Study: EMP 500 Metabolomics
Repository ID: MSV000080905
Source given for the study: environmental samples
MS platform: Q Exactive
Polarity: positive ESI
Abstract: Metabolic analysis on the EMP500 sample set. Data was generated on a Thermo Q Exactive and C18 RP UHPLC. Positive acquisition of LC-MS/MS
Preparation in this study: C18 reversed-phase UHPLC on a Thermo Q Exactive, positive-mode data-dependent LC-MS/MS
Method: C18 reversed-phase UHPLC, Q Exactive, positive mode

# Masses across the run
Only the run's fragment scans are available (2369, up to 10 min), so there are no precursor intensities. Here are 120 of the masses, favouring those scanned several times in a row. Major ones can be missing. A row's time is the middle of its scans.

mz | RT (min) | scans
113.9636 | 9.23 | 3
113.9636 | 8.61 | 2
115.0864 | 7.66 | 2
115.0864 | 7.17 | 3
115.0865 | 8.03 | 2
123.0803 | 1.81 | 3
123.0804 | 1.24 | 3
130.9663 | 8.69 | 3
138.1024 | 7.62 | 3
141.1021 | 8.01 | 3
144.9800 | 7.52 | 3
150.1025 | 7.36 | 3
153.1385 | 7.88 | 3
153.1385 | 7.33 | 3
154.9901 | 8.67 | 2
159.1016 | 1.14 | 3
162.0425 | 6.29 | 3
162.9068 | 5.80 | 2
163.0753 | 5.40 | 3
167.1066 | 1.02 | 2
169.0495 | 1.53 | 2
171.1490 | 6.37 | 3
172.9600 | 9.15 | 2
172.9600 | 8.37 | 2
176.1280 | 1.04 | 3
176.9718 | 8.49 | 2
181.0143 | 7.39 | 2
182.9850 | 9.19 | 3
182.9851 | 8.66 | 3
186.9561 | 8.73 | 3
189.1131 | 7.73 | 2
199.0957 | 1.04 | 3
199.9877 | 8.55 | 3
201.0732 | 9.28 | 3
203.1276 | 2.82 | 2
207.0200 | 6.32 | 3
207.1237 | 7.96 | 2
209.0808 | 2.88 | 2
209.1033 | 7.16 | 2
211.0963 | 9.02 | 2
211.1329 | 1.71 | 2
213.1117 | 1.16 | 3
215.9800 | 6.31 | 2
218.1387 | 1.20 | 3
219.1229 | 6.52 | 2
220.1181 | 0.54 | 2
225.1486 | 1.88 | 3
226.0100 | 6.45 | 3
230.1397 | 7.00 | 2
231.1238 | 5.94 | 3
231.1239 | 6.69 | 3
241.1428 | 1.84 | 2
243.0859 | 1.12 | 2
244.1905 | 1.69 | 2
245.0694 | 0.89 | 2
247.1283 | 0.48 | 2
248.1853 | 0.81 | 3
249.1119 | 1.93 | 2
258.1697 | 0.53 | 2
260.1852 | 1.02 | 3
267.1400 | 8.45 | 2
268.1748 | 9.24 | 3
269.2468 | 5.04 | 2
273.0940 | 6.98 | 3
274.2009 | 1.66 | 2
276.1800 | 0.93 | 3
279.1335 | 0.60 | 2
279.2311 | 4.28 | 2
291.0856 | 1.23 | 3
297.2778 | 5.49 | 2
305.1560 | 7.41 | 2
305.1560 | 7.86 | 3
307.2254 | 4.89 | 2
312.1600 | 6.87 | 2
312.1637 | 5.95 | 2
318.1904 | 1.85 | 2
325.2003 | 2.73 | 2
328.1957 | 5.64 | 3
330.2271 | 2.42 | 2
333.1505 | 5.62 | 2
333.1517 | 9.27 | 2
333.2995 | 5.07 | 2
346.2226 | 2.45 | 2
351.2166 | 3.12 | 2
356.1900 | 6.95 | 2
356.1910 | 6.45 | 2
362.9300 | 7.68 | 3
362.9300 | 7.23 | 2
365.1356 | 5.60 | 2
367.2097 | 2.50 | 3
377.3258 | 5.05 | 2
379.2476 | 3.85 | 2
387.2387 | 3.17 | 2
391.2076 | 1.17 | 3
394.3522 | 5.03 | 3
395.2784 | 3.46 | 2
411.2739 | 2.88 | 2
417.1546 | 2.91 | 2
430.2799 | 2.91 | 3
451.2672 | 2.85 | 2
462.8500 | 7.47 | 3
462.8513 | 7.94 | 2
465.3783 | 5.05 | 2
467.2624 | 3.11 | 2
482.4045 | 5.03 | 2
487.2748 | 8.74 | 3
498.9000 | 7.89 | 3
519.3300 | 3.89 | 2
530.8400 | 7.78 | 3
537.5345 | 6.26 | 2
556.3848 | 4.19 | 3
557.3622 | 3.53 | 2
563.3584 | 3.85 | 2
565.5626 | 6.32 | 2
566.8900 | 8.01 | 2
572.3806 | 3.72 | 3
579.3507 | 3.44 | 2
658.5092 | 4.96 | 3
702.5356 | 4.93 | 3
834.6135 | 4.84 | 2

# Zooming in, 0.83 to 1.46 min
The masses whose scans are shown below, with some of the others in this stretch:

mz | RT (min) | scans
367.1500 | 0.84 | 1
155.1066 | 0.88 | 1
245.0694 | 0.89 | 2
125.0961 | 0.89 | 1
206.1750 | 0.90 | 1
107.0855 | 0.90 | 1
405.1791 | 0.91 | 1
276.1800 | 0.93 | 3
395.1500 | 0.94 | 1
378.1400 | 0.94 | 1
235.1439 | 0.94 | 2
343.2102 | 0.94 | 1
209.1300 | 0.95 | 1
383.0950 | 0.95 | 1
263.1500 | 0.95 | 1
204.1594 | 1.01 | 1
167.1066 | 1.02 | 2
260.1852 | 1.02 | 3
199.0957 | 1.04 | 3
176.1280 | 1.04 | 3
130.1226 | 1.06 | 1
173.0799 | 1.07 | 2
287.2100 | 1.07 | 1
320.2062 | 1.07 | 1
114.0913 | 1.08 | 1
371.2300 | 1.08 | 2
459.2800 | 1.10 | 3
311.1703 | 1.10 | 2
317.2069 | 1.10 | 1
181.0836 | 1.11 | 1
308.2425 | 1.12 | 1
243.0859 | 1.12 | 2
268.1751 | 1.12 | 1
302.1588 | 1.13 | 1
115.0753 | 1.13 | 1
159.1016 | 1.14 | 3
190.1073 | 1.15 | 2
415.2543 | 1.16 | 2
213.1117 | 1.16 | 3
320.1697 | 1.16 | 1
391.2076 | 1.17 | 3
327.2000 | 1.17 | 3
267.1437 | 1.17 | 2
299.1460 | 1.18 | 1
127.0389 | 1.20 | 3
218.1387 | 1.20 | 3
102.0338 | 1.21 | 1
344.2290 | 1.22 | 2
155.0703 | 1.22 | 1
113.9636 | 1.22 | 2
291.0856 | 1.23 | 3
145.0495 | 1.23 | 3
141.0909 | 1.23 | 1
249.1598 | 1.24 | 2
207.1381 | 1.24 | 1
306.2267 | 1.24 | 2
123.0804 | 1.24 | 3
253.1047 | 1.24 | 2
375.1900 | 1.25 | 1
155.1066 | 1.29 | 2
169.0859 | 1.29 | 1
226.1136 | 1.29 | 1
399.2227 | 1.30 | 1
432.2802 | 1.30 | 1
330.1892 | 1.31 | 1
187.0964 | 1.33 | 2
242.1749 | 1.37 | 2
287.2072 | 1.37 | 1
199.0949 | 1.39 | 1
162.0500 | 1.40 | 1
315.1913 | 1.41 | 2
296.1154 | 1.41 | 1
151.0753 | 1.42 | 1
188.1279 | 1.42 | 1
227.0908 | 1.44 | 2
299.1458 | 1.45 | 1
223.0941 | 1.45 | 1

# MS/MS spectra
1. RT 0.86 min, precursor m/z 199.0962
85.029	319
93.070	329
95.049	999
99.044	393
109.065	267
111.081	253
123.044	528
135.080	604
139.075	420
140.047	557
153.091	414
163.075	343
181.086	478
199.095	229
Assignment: Formula C10H14O4 ([M+H]+), rings plus double bonds: 4. No structure assigned.
Peaks: 199.095 = precursor; 181.086 = C10H13O3+; 163.075 = C10H11O2+; 153.091 = C9H13O2+; 140.047 = C7H8O3+•; 139.075 = C8H11O2+; 135.080 = C9H11O+; 123.044 = C7H7O2+; 111.081 = C7H11O+; 109.065 = C7H9O+; 99.044 = C5H7O2+; 95.049 = C6H7O+; 93.070 = C7H9+; 85.029 = C4H5O2+

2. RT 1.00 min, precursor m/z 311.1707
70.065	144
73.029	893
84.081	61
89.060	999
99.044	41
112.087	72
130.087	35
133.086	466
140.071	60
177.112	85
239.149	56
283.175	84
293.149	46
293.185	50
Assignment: Fragments with one fitting formula: 140.071 C7H10NO2+, 133.086 C6H13O3+, 89.060 C4H9O2+, 84.081 C5H10N+, 73.029 C3H5O2+, 70.065 C4H8N+. Possible markers: 133.086 (polyethylene glycol unit), 89.060 (polyethylene glycol unit). Formula candidates: C14H23N4O4+ 0.25.

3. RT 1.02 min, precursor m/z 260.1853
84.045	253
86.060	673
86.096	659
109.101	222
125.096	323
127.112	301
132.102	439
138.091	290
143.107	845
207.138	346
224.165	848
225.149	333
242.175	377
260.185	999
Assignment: Composition C13H26NO4+; not identified further.
Peaks: 260.185 = precursor; 242.175 = C13H24NO3+; 225.149 = C13H21O3+; 224.165 = C13H22NO2+; 207.138 = C13H19O2+; 143.107 = C8H15O2+; 138.091 = C8H12NO+; 132.102 = C6H14NO2+; 127.112 = C8H15O+; 125.096 = C8H13O+; 109.101 = C8H13+; 86.096 = C5H12N+; 86.060 = C4H8NO+; 84.045 = C4H6NO+

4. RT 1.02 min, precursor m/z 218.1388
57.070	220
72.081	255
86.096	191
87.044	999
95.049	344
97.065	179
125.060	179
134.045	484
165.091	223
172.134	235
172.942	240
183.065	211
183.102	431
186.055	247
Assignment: Composition C10H20NO4+; not identified further.
Peaks: 183.102 = C10H15O3+; 172.134 = C9H18NO2+; 165.091 = C10H13O2+; 134.045 = C4H8NO4+; 125.060 = C7H9O2+; 97.065 = C6H9O+; 95.049 = C6H7O+; 87.044 = C4H7O2+; 86.096 = C5H12N+; 72.081 = C4H10N+; 57.070 = C4H9+

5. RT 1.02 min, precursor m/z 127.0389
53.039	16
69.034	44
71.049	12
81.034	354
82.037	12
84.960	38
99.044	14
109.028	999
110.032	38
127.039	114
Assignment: Composition C6H7O3+; not identified further.
Peaks: 127.039 = precursor; 109.028 = C6H5O2+; 81.034 = C5H5O+; 69.034 = C4H5O+

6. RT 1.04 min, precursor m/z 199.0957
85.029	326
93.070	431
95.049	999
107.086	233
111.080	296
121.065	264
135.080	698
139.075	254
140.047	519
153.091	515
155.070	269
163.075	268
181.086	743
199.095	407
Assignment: Ion C10H15O4+; neutral C10H14O4, RDBE 4; structure open.
Peaks: 199.095 = precursor; 181.086 = C10H13O3+; 163.075 = C10H11O2+; 155.070 = C8H11O3+; 153.091 = C9H13O2+; 140.047 = C7H8O3+•; 139.075 = C8H11O2+; 135.080 = C9H11O+; 121.065 = C8H9O+; 111.080 = C7H11O+; 107.086 = C8H11+; 95.049 = C6H7O+; 93.070 = C7H9+; 85.029 = C4H5O2+

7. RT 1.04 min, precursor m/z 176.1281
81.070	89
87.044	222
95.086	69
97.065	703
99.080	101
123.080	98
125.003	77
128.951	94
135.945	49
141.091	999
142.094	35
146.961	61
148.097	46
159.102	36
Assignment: C8H18NO3+; most likely C8H14O3 as [M+NH4]+. No structure assigned.
Peaks: 141.091 = C8H13O2+; 123.080 = C8H11O+; 99.080 = C6H11O+; 97.065 = C6H9O+; 95.086 = C7H11+; 87.044 = C4H7O2+; 81.070 = C6H9+
Ranked candidates for C8H14O3 [M+NH4]+: 5-ethyl-5-[(1R)-1-hydroxyethyl]oxolan-2-one, CCC1(C(C)O)CCC(=O)O1 (0.05); 4-ethyl-5-oxohexanoic acid, CCC(CCC(=O)O)C(C)=O (0.05); 6-(1-hydroxyethyl)-5-methyloxan-2-one, CC(O)C1OC(=O)CCC1C (0.04); something else (0.86)

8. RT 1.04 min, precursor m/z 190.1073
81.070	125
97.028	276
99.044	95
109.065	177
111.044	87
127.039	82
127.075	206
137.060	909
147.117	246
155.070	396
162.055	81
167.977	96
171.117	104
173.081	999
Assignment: Composition C8H16NO4+; not identified further.
Peaks: 173.081 = C8H13O4+; 155.070 = C8H11O3+; 137.060 = C8H9O2+; 127.075 = C7H11O2+; 127.039 = C6H7O3+; 111.044 = C6H7O2+; 109.065 = C7H9O+; 99.044 = C5H7O2+; 97.028 = C5H5O2+; 81.070 = C6H9+

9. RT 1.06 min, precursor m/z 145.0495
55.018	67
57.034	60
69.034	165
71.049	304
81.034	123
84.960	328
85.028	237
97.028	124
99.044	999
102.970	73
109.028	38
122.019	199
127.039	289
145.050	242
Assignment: Best ion formula, uncertain: C6H9O4+.
Peaks: 145.050 = precursor; 127.039 = C6H7O3+; 99.044 = C5H7O2+; 97.028 = C5H5O2+; 85.028 = C4H5O2+; 81.034 = C5H5O+; 71.049 = C4H7O+; 69.034 = C4H5O+; 57.034 = C3H5O+; 55.018 = C3H3O+

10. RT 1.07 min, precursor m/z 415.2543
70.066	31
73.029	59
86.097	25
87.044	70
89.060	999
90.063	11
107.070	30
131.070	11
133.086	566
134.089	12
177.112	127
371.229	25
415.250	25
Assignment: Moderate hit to Nonaethylene glycol, OCCOCCOCCOCCOCCOCCOCCOCCOCCO; C18H38O10 as [M+H]+. The formula is firmer than the structure. (Organic oxygen compounds / Organooxygen compounds).
Peaks: 415.250 = precursor; 371.229 = C16H35O9+; 177.112 = C8H17O4+; 133.086 = C6H13O3+; 131.070 = C6H11O3+; 107.070 = C4H11O3+; 89.060 = C4H9O2+; 87.044 = C4H7O2+

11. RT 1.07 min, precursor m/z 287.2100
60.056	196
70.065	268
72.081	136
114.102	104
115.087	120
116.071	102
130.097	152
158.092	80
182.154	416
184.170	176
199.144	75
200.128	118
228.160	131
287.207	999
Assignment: C13H27N4O3+; most likely C13H26N4O3 as [M+H]+. No structure assigned.
Peaks: 287.207 = precursor; 228.160 = C12H22NO3+; 200.128 = C10H18NO3+; 199.144 = C10H19N2O2+; 184.170 = C11H22NO+; 182.154 = C11H20NO+; 158.092 = C6H12N3O2+; 130.097 = C5H12N3O+; 116.071 = C5H10NO2+; 115.087 = C5H11N2O+; 114.102 = C5H12N3+; 72.081 = C4H10N+; 70.065 = C4H8N+

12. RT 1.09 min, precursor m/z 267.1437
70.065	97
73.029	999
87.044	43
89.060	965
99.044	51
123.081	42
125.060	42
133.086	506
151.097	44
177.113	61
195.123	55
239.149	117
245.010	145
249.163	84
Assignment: C11H23O7+; most likely C11H22O7 as [M+H]+. No structure assigned. Likely class: Carboxylic acids and derivatives.
Peaks: 239.149 = C10H23O6+; 195.123 = C8H19O5+; 177.113 = C8H17O4+; 151.097 = C6H15O4+; 133.086 = C6H13O3+; 125.060 = C7H9O2+; 123.081 = C8H11O+; 99.044 = C5H7O2+; 89.060 = C4H9O2+; 87.044 = C4H7O2+; 73.029 = C3H5O2+
Ranked candidates for C11H22O7 [M+H]+: O=COCCOCCOCCOCCOCCO (in silico) (0.22); something else (0.78)

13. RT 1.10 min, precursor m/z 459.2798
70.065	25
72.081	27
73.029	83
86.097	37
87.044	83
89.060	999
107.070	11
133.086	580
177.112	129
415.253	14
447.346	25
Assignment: [M+H]+ of C20H42O11; best candidate, uncertain: decaethylene glycol, OCCOCCOCCOCCOCCOCCOCCOCCOCCOCCO. Likely class: Organooxygen compounds.
Peaks: 177.112 = C8H17O4+; 133.086 = C6H13O3+; 89.060 = C4H9O2+; 87.044 = C4H7O2+; 73.029 = C3H5O2+
Ranked candidates for C20H42O11 [M+H]+: decaethylene glycol, OCCOCCOCCOCCOCCOCCOCCOCCOCCOCCO (0.67); something else (0.33)

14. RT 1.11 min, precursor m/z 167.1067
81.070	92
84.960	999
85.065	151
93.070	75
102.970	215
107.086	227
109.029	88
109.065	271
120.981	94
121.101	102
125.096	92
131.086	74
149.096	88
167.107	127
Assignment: C10H15O2+; most likely C10H14O2 as [M+H]+. No structure assigned. Much of the strong signal is not assigned to this ion.

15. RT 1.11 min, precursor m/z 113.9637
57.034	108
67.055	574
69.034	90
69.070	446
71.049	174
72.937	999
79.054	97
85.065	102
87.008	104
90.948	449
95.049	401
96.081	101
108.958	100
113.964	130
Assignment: Probably not a sample metabolite as such: iron adduct ion, FeC2H4NO+.

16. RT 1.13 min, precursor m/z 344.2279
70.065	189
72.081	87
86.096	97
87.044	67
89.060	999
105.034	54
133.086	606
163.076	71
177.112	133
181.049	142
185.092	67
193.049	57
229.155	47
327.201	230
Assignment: Best structure, with high confidence: heptaethylene glycol, OCCOCCOCCOCCOCCOCCOCCO (C14H30O8, [M+NH4]+). Likely class: Organooxygen compounds.
Peaks: 327.201 = C14H31O8+; 177.112 = C8H17O4+; 163.076 = C10H11O2+; 133.086 = C6H13O3+; 105.034 = C7H5O+; 89.060 = C4H9O2+; 87.044 = C4H7O2+
Ranked candidates for C14H30O8 [M+NH4]+: heptaethylene glycol, OCCOCCOCCOCCOCCOCCOCCO (0.95); something else (0.05)

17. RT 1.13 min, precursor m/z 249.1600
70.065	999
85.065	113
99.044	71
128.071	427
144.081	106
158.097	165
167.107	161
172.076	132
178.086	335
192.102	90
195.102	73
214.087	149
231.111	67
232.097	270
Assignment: Mass differences fit C3H9NO2 to 158.097. Formula candidates: C14H21N2O2+ 0.67. The first would be C14H20N2O2 as [M+H]+. Assuming C14H21N2O2+: fragment formulas: 192.102 C11H14NO2+, 178.086 C10H12NO2+, 172.076 C11H10NO+, 167.107 C10H15O2+, 158.097 C11H12N+, 144.081 C10H10N+, 128.071 C6H10NO2+, 99.044 C5H7O2+, 85.065 C5H9O+, 70.065 C4H8N+.

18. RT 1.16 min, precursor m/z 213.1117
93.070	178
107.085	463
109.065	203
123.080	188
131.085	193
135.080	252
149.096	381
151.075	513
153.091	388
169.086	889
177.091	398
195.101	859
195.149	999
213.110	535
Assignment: Mass differences fit H2O to 195.101, 2 H2O to 177.091, C2H4O2 to 153.091, CH2O2 + H2O to 149.096. Fragments with one fitting formula: 149.096 C10H13O+, 135.080 C9H11O+, 123.080 C8H11O+, 109.065 C7H9O+, 107.085 C8H11+, 93.070 C7H9+.

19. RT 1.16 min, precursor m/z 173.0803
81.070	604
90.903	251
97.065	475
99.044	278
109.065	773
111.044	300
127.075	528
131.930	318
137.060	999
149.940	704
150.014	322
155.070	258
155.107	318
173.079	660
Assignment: Mass differences fit H2O to 155.070, 2 H2O to 137.060, CH2O2 to 127.075, CH2O2 + H2O to 109.065. Fragments with one fitting formula: 155.070 C8H11O3+, 127.075 C7H11O2+, 111.044 C6H7O2+, 109.065 C7H9O+, 99.044 C5H7O2+, 97.065 C6H9O+, 81.070 C6H9+.

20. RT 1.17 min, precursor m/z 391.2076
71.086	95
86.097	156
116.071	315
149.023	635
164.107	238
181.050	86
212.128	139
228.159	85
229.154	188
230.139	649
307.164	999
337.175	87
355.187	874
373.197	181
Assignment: C17H31N2O8+; most likely C17H30N2O8 as [M+H]+. No structure assigned. Likely class: Carboxylic acids and derivatives. This scan alone may not settle the call.
Peaks: 373.197 = C17H29N2O7+; 355.187 = C17H27N2O6+; 337.175 = C17H25N2O5+; 307.164 = C16H23N2O4+; 230.139 = C11H20NO4+; 229.154 = C11H21N2O3+; 228.159 = C12H22NO3+; 212.128 = C11H18NO3+; 181.050 = C9H9O4+; 164.107 = C10H14NO+; 149.023 = C8H5O3+; 116.071 = C5H10NO2+; 86.097 = C5H12N+; 71.086 = C5H11+
Ranked candidates for C17H30N2O8 [M+H]+: CC(C)CC(NCC(=O)C(O)C(O)C(O)CO)C(=O)N1CCCC1C(=O)O (in silico) (0.12); something else (0.88)

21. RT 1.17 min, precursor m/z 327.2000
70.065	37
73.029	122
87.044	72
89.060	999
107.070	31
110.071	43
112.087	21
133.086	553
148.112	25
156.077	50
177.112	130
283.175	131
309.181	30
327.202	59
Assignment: Likely heptaethylene glycol, OCCOCCOCCOCCOCCOCCOCCO (C14H30O8, [M+H]+). Likely class: Organooxygen compounds.
Peaks: 327.202 = precursor; 283.175 = C12H27O7+; 177.112 = C8H17O4+; 133.086 = C6H13O3+; 89.060 = C4H9O2+; 87.044 = C4H7O2+; 73.029 = C3H5O2+
Ranked candidates for C14H30O8 [M+H]+: heptaethylene glycol, OCCOCCOCCOCCOCCOCCOCCO (0.73); something else (0.27)

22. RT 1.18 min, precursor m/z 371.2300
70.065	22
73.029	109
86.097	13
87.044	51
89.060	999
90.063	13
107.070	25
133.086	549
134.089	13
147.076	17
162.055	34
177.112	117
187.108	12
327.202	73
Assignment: Likely Octaethylene glycol, OCCOCCOCCOCCOCCOCCOCCOCCO or a close isomer (C16H34O9, [M+H]+).
Peaks: 327.202 = C14H31O8+; 177.112 = C8H17O4+; 133.086 = C6H13O3+; 89.060 = C4H9O2+; 87.044 = C4H7O2+; 73.029 = C3H5O2+
Ranked candidates for C16H34O9 [M+H]+: Octaethylene glycol, OCCOCCOCCOCCOCCOCCOCCOCCO (0.46); something else (0.54)

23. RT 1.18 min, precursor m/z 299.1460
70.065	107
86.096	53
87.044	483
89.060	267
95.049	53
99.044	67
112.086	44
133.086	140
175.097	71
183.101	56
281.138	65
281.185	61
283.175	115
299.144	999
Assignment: Formula candidates: C11H19N6O4+ 0.73. The first would be C11H18N6O4 as [M+H]+. Assuming C11H19N6O4+: peaks explained: 133.086 C6H13O3+, 112.086 C5H10N3+, 99.044 C5H7O2+, 95.049 C6H7O+, 89.060 C4H9O2+, 87.044 C4H7O2+, 86.096 C5H12N+, 70.065 C4H8N+.

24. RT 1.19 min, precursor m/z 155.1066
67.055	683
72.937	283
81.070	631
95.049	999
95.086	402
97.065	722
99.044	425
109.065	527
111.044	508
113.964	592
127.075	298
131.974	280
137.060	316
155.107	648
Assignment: C9H15O2+; most likely C9H14O2 as [M+H]+. No structure assigned.
Peaks: 155.107 = precursor; 127.075 = C7H11O2+; 111.044 = C6H7O2+; 109.065 = C7H9O+; 99.044 = C5H7O2+; 97.065 = C6H9O+; 95.086 = C7H11+; 95.049 = C6H7O+; 81.070 = C6H9+; 67.055 = C5H7+

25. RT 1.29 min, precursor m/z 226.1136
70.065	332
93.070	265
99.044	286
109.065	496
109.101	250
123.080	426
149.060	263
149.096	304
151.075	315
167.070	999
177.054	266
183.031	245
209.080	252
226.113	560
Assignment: Fragments with one fitting formula: 149.096 C10H13O+.

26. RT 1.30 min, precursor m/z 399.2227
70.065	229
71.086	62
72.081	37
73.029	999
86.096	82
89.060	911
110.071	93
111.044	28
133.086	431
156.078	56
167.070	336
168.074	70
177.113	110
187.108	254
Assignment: Fragments with one fitting formula: 133.086 C6H13O3+, 110.071 C5H8N3+, 89.060 C4H9O2+, 86.096 C5H12N+, 73.029 C3H5O2+, 71.086 C5H11+, 70.065 C4H8N+. Possible markers: 133.086 (polyethylene glycol unit), 89.060 (polyethylene glycol unit), 70.065 (proline immonium).

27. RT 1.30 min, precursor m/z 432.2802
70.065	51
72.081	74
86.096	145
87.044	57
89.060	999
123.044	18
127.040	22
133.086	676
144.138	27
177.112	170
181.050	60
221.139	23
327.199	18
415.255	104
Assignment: Likely Nonaethylene glycol, OCCOCCOCCOCCOCCOCCOCCOCCOCCO (C18H38O10, [M+NH4]+). Likely class: Organooxygen compounds.
Peaks: 415.255 = C18H39O10+; 181.050 = C9H9O4+; 177.112 = C8H17O4+; 133.086 = C6H13O3+; 89.060 = C4H9O2+; 87.044 = C4H7O2+
Ranked candidates for C18H38O10 [M+NH4]+: Nonaethylene glycol, OCCOCCOCCOCCOCCOCCOCCOCCOCCO (0.86); something else (0.14)

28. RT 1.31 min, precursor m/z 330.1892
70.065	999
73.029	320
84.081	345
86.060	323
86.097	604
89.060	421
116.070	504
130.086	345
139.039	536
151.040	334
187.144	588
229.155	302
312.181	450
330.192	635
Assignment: Fragments with one fitting formula: 139.039 C7H7O3+, 130.086 C6H12NO2+, 116.070 C5H10NO2+, 89.060 C4H9O2+, 86.097 C5H12N+, 86.060 C4H8NO+, 84.081 C5H10N+, 73.029 C3H5O2+, 70.065 C4H8N+. Possible markers: 89.060 (polyethylene glycol unit), 86.097 (leucine or isoleucine immonium), 84.081 (lysine or pipecolate immonium).

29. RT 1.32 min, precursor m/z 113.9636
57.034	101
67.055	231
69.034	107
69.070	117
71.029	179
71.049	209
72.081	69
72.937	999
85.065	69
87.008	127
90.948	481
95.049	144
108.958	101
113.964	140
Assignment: Probably not a sample metabolite as such: iron adduct ion, FeC2H4NO+.

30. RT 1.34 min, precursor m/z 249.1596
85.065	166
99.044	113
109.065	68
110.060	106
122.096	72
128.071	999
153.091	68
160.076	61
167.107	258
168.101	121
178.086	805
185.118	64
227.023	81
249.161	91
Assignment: Best ion formula, uncertain: C14H21N2O2+.
Peaks: 249.161 = precursor; 178.086 = C10H12NO2+; 167.107 = C10H15O2+; 160.076 = C10H10NO+; 153.091 = C9H13O2+; 128.071 = C6H10NO2+; 122.096 = C8H12N+; 110.060 = C6H8NO+; 109.065 = C7H9O+; 99.044 = C5H7O2+; 85.065 = C5H9O+

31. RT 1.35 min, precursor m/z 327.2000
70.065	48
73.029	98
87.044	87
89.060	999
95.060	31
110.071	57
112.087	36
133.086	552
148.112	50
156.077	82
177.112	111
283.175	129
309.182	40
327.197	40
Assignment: Likely heptaethylene glycol, OCCOCCOCCOCCOCCOCCOCCO (C14H30O8, [M+H]+). Likely class: Organooxygen compounds.
Peaks: 283.175 = C12H27O7+; 177.112 = C8H17O4+; 133.086 = C6H13O3+; 89.060 = C4H9O2+; 87.044 = C4H7O2+; 73.029 = C3H5O2+
Ranked candidates for C14H30O8 [M+H]+: heptaethylene glycol, OCCOCCOCCOCCOCCOCCOCCO (0.73); something else (0.27)

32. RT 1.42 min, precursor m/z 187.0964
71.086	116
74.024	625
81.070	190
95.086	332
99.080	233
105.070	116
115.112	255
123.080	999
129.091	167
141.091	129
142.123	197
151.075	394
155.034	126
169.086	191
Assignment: C9H15O4+; most likely C9H14O4 as [M+H]+. No structure assigned.
Peaks: 169.086 = C9H13O3+; 151.075 = C9H11O2+; 141.091 = C8H13O2+; 129.091 = C7H13O2+; 123.080 = C8H11O+; 115.112 = C7H15O+; 105.070 = C8H9+; 99.080 = C6H11O+; 95.086 = C7H11+; 81.070 = C6H9+; 71.086 = C5H11+

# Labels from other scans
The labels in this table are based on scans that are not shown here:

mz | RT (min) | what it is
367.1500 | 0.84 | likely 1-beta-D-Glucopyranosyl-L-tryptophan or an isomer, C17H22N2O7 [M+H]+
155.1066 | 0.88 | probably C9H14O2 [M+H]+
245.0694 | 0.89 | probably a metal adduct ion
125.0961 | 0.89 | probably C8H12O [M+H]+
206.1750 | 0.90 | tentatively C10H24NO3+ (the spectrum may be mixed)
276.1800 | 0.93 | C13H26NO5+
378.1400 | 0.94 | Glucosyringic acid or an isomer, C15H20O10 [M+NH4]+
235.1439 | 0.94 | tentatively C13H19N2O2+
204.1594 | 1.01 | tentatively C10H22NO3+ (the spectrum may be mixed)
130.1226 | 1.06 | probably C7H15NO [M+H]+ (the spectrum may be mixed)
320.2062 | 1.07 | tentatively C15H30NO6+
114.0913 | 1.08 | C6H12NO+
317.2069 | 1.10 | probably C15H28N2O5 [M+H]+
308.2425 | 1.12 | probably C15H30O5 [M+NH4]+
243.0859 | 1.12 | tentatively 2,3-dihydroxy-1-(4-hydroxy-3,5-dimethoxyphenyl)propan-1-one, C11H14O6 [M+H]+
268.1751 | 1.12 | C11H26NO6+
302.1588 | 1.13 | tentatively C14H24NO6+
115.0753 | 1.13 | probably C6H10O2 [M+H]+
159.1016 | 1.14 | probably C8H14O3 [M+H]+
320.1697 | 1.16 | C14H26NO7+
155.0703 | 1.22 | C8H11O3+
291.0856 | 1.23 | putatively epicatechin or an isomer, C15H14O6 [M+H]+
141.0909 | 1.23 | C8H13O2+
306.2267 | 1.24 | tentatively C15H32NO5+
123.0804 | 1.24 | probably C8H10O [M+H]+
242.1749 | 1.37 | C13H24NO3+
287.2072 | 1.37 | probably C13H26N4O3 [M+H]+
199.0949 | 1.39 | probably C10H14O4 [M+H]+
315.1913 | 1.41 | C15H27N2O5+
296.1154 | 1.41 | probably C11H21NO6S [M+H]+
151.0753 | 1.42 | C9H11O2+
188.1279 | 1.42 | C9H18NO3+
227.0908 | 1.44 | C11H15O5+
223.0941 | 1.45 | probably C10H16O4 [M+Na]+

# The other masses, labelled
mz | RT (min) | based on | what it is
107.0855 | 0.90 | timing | probably [M+H-H2O]+ of the molecule that gives 125.0961 (C8H12O)
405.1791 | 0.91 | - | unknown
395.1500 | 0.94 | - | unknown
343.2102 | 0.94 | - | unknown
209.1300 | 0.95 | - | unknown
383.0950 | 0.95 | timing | probably [M+Na]+ of the molecule that gives 378.1400 (Glucosyringic acid or an isomer)
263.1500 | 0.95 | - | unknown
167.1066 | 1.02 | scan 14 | probably C10H14O2 [M+H]+ (the spectrum may be mixed)
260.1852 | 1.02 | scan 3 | C13H26NO4+
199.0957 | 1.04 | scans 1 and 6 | probably C10H14O4 [M+H]+
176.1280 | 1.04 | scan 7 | probably C8H14O3 [M+NH4]+
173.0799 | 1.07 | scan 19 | unknown
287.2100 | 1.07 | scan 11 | probably C13H26N4O3 [M+H]+
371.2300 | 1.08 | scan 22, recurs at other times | likely Octaethylene glycol or an isomer, C16H34O9 [M+H]+, usually a lab contaminant (perhaps background, or a peak's tail)
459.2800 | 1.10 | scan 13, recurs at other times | tentatively decaethylene glycol, C20H42O11 [M+H]+, usually a lab contaminant (perhaps background, or a peak's tail)
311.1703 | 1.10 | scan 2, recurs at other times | unknown (perhaps background, or a peak's tail)
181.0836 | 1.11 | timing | probably [M+Na]+ of the molecule that gives 176.1280 (C8H14O3)
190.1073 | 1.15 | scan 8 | C8H16NO4+
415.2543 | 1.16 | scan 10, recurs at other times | tentatively Nonaethylene glycol or an isomer, C18H38O10 [M+H]+, usually a lab contaminant (perhaps background, or a peak's tail)
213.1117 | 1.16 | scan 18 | unknown
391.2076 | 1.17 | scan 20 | probably C17H30N2O8 [M+H]+
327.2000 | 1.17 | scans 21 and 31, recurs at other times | likely heptaethylene glycol, C14H30O8 [M+H]+, usually a lab contaminant (perhaps background, or a peak's tail)
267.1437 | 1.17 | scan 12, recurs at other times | probably C11H22O7 [M+H]+ (perhaps background, or a peak's tail)
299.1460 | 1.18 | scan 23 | unknown
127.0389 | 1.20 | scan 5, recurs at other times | C6H7O3+ (perhaps background, or a peak's tail)
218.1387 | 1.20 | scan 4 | C10H20NO4+
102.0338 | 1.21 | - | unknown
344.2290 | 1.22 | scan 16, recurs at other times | heptaethylene glycol, C14H30O8 [M+NH4]+, usually a lab contaminant (perhaps background, or a peak's tail)
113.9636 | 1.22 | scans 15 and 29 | probably an iron adduct ion
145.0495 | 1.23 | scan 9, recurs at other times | tentatively C6H9O4+ (perhaps background, or a peak's tail)
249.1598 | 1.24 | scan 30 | tentatively C14H21N2O2+
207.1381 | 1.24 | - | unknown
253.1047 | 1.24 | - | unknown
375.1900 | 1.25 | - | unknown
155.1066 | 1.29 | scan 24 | probably C9H14O2 [M+H]+
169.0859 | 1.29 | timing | probably [M+H-H2O]+ of the molecule that gives 187.0964 (C9H14O4)
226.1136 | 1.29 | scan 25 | unknown
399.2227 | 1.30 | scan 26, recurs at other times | unknown (perhaps background, or a peak's tail)
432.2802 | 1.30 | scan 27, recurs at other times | likely Nonaethylene glycol, C18H38O10 [M+NH4]+, usually a lab contaminant (perhaps background, or a peak's tail)
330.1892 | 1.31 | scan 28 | unknown
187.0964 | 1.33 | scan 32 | probably C9H14O4 [M+H]+
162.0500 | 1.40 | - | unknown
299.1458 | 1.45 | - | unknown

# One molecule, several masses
- At 0.89 min, 2 masses probably come from one molecule, C8H12O: 125.0961 [M+H]+ and 107.0855 [M+H-H2O]+.
- At 0.94 min, 2 masses probably come from one molecule, Glucosyringic acid or an isomer (C15H20O10): 378.1400 [M+NH4]+ and 383.0950 [M+Na]+.
- At 1.04 min, 2 masses probably come from one molecule, C8H14O3: 176.1280 [M+NH4]+ and 181.0836 [M+Na]+.
- At 1.33 min, 2 masses probably come from one molecule, C9H14O4: 187.0964 [M+H]+ and 169.0859 [M+H-H2O]+.